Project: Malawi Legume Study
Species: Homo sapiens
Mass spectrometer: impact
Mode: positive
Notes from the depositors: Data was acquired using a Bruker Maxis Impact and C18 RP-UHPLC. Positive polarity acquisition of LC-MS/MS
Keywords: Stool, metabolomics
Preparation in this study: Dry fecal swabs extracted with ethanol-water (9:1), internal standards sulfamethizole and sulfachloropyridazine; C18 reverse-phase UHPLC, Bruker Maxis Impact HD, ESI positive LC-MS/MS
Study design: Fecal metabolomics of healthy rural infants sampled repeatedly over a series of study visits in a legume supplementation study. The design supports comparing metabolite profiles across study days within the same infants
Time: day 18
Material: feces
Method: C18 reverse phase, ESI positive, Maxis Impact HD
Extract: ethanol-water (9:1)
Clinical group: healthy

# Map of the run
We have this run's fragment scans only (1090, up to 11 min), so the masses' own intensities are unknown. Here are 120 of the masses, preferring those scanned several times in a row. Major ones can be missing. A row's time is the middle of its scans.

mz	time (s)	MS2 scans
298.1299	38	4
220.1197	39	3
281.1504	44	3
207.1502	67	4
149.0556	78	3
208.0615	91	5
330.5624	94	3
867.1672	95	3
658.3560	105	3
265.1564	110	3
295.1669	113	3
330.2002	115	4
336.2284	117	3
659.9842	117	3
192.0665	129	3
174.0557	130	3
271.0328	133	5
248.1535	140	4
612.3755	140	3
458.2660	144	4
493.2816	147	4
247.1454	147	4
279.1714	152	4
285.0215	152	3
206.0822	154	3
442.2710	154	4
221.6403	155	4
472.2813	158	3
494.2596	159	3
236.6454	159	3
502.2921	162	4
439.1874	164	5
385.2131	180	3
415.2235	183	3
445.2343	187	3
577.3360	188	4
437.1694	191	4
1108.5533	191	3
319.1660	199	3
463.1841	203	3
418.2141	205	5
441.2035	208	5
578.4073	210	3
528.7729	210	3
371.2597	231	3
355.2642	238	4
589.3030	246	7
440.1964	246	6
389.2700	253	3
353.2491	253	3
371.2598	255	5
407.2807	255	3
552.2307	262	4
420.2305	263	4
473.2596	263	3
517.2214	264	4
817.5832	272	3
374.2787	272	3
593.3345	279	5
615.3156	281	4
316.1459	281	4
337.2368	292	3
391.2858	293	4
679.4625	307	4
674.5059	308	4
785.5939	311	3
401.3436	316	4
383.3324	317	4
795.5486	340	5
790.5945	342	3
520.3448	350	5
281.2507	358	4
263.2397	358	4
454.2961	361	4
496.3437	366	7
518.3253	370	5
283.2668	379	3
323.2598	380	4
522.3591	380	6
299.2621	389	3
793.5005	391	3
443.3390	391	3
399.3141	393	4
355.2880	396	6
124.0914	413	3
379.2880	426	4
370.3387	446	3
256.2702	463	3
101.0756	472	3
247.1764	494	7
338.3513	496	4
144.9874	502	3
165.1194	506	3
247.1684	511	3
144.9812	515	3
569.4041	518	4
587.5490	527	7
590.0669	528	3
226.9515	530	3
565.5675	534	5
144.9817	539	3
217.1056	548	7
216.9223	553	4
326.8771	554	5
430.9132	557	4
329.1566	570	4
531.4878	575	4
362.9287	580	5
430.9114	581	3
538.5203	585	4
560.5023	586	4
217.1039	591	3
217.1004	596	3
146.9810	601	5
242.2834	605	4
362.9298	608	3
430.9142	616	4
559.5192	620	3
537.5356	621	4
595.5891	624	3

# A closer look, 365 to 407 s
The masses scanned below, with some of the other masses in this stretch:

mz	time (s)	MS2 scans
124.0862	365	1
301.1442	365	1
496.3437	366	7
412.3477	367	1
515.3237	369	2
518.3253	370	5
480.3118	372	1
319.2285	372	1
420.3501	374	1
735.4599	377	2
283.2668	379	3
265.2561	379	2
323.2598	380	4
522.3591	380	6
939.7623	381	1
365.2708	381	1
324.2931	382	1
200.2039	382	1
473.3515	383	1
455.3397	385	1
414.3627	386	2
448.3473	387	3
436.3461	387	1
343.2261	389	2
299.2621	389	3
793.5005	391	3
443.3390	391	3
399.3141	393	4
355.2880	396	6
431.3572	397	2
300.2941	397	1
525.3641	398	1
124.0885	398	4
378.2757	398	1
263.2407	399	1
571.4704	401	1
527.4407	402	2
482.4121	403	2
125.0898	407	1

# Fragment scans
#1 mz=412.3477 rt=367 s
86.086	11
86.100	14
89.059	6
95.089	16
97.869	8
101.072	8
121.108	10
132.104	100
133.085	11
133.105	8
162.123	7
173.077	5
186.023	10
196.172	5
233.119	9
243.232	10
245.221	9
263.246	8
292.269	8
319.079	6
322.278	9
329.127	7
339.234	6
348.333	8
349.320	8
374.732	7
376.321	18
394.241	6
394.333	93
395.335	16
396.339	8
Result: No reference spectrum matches. Formula: undetermined. Fragments with one fitting formula: 162.123 C6H16N3O2+, 101.072 C4H9N2O+, 89.059 C4H9O2+.

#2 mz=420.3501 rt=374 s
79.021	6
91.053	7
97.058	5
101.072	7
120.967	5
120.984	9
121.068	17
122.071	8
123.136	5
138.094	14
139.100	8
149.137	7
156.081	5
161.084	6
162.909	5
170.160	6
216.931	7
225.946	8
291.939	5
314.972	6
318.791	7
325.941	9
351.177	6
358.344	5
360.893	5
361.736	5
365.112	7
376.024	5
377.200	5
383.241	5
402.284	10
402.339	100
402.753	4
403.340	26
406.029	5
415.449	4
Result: Likely formula C26H45NO3 ([M+H]+, ion C26H46NO3+). This scan alone may not settle the call. (p = 0.81).
Peak formulas, by exact mass:
  156.081 C11H10N+
  402.339 C26H44NO2+ (loss of H2O)
Ranked candidates for C26H45NO3 [M+H]+:
  12-hydroxy-N-[2-(4-hydroxyphenyl)ethyl]octadecanamide, CCCCCCC(O)CCCCCCCCCCC(=O)NCCc1ccc(O)cc1: 0.29
  CCCCCCCCCCCCCCCC(O)CC(=O)NCCc1ccc(O)cc1 (in silico): 0.09
  other: 0.62

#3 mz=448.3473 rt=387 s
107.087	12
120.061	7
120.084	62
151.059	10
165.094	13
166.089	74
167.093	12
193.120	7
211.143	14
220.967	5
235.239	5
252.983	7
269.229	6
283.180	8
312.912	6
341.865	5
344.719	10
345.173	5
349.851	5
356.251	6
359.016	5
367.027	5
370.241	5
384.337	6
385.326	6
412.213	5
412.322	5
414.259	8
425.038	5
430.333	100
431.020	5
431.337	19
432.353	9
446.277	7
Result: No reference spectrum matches. Candidate ion formulas, none certain: C24H50NO4S+, score 0.17.

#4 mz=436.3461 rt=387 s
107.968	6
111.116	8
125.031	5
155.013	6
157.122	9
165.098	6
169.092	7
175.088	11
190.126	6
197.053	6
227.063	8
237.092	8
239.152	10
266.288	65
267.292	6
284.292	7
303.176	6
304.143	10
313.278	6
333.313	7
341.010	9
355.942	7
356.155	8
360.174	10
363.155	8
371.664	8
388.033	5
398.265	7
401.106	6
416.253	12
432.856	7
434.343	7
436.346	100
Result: Ion formula probably C26H46NO4+. This scan alone may not settle the call.

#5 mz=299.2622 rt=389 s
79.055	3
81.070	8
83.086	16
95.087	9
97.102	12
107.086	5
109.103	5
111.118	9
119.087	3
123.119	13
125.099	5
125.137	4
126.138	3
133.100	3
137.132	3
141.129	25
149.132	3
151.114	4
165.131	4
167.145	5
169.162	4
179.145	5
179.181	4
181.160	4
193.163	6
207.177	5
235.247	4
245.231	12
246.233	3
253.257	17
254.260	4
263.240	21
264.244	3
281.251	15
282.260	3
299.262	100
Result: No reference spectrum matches. Formula: undetermined. Losses from the precursor: H2O to 281.251, 2 H2O to 263.240, CH2O2 to 253.257, 3 H2O to 245.231. Fragments with one fitting formula: 97.102 C7H13+, 83.086 C6H11+, 81.070 C6H9+, 79.055 C6H7+.

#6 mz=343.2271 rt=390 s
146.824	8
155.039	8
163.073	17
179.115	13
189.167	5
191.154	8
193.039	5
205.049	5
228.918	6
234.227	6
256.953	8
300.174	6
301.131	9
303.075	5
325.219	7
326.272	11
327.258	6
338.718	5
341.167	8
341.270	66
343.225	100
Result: Ion formula probably C20H32NaO3+. This scan alone may not settle the call.

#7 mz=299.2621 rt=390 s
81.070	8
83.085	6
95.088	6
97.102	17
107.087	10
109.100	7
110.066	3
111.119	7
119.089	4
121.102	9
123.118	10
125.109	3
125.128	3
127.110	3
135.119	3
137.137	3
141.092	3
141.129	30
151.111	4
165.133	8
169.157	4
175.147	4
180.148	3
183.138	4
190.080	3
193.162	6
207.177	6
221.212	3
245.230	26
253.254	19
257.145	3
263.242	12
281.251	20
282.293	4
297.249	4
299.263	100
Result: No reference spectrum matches. Formula: undetermined. Losses from the precursor: H2O to 281.251, 2 H2O to 263.242, 3 H2O to 245.230. Fragments with one fitting formula: 97.102 C7H13+, 83.085 C6H11+, 81.070 C6H9+.

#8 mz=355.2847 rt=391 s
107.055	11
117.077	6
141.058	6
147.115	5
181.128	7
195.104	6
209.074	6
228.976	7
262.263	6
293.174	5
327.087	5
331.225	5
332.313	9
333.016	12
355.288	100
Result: Ion formula probably C21H39O4+. This scan alone may not settle the call.

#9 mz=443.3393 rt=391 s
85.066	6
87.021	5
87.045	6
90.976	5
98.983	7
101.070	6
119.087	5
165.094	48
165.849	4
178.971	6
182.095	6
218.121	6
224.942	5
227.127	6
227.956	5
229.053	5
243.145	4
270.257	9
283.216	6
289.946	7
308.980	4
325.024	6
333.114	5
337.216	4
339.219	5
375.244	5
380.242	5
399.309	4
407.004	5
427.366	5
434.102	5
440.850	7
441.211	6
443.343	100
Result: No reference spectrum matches. Formula: undetermined. Fragments with one fitting formula: 101.070 C4H9N2O+, 87.045 C4H7O2+, 85.066 C5H9O+.

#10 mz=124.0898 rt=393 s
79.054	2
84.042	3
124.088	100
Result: Ion formula probably C6H10N3+.

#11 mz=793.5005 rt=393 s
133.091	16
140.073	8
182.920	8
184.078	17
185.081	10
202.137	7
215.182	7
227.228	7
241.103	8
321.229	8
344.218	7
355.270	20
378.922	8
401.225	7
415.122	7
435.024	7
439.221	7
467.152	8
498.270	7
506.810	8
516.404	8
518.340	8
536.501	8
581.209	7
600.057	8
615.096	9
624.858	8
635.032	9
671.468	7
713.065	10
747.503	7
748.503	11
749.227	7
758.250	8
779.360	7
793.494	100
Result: The ion is C42H75NaO10P+. This ion alone may not settle the call.

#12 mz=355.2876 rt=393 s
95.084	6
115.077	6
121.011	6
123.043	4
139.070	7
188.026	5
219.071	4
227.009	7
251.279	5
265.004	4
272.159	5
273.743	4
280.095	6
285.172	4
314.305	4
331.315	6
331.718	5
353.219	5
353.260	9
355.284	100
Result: Ion formula probably C21H39O4+. This scan alone may not settle the call.

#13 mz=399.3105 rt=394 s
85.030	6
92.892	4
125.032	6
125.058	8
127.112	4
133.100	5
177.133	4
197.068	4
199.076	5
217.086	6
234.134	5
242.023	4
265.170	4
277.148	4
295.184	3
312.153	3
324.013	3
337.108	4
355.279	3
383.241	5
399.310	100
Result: Ion formula probably C21H44NaO5+. This ion alone may not settle the call.

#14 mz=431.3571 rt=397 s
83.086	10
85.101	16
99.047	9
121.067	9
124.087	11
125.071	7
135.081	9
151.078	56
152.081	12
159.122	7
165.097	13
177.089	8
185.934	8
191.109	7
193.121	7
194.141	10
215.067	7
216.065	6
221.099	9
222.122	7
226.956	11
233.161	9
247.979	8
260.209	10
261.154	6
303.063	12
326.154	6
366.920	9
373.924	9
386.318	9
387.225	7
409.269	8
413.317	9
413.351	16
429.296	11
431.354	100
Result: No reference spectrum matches. Formula: undetermined. Fragments with one fitting formula: 85.101 C6H13+, 83.086 C6H11+.

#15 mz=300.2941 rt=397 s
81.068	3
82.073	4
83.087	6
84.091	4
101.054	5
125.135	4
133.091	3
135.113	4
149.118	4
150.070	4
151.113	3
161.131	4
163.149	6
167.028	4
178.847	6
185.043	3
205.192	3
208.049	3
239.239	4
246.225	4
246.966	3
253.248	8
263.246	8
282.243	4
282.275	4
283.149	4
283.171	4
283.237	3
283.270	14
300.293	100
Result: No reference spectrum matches. Formula: undetermined. Fragments with one fitting formula: 83.087 C6H11+.

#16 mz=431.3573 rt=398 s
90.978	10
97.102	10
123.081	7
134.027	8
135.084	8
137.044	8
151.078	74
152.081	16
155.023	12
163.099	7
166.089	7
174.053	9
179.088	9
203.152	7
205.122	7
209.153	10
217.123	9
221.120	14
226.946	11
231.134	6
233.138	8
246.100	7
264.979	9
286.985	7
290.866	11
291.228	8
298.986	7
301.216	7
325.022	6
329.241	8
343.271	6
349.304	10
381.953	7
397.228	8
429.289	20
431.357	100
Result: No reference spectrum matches. Candidate ion formulas, none certain: C25H51O3S+, score 0.14. Fragments with one fitting formula: 123.081 C8H11O+, 97.102 C7H13+.

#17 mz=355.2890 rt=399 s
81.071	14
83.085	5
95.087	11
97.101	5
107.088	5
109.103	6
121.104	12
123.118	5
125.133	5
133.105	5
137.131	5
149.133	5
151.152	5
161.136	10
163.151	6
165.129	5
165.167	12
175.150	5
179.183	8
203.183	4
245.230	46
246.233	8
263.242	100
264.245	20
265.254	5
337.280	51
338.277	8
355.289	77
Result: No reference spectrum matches. Formula: undetermined. Losses from the precursor: H2O to 337.280. Fragments with one fitting formula: 149.133 C11H17+, 95.087 C7H11+, 81.071 C6H9+.

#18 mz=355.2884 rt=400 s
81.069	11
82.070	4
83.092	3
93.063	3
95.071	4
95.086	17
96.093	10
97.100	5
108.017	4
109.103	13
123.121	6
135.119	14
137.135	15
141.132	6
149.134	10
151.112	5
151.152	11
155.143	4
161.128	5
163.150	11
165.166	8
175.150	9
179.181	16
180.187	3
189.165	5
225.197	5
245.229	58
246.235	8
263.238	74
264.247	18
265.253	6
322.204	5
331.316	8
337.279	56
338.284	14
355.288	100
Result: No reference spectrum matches. Formula: undetermined. Losses from the precursor: H2O to 337.279. Fragments with one fitting formula: 149.134 C11H17+, 95.086 C7H11+.

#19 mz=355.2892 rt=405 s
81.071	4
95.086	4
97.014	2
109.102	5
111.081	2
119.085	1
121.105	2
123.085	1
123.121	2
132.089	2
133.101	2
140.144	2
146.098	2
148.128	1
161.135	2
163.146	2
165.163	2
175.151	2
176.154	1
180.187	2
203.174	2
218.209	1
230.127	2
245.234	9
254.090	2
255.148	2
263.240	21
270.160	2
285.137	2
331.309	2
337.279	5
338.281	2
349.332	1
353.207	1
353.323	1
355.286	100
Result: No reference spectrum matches. Formula: undetermined. Losses from the precursor: H2O to 337.279. Fragments with one fitting formula: 140.144 C9H18N+, 111.081 C7H11O+, 109.102 C8H13+, 95.086 C7H11+, 81.071 C6H9+.

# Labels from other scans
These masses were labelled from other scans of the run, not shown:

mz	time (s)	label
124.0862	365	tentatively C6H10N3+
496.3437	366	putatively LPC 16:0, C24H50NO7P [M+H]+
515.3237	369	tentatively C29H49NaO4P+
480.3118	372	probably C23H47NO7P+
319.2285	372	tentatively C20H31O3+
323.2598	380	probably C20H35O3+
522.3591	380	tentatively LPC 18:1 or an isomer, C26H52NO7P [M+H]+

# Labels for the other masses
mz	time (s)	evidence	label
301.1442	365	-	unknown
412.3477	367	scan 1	unknown
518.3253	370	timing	probably [M+Na]+ of the molecule that gives 496.3437 (putatively LPC 16:0)
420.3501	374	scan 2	probably C26H45NO3 [M+H]+
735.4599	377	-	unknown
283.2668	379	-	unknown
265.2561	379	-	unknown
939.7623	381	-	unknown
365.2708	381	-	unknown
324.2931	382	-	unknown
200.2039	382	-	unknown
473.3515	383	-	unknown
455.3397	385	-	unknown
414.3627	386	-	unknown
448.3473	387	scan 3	unknown
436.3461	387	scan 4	tentatively C26H46NO4+
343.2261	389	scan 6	tentatively C20H32NaO3+
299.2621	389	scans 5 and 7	unknown
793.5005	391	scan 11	probably C42H75NaO10P+
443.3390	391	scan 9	unknown
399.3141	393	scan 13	tentatively C21H44NaO5+
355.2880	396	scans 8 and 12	tentatively C21H39O4+
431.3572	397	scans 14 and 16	unknown
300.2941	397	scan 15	unknown
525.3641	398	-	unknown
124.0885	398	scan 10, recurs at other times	tentatively C6H10N3+ (perhaps background, or a peak's tail)
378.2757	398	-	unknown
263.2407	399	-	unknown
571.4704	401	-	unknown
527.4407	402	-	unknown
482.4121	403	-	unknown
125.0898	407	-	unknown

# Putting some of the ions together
- At 366 s, 2 masses probably come from one molecule, putatively LPC 16:0 (C24H50NO7P): 496.3437 [M+H]+ and 518.3253 [M+Na]+.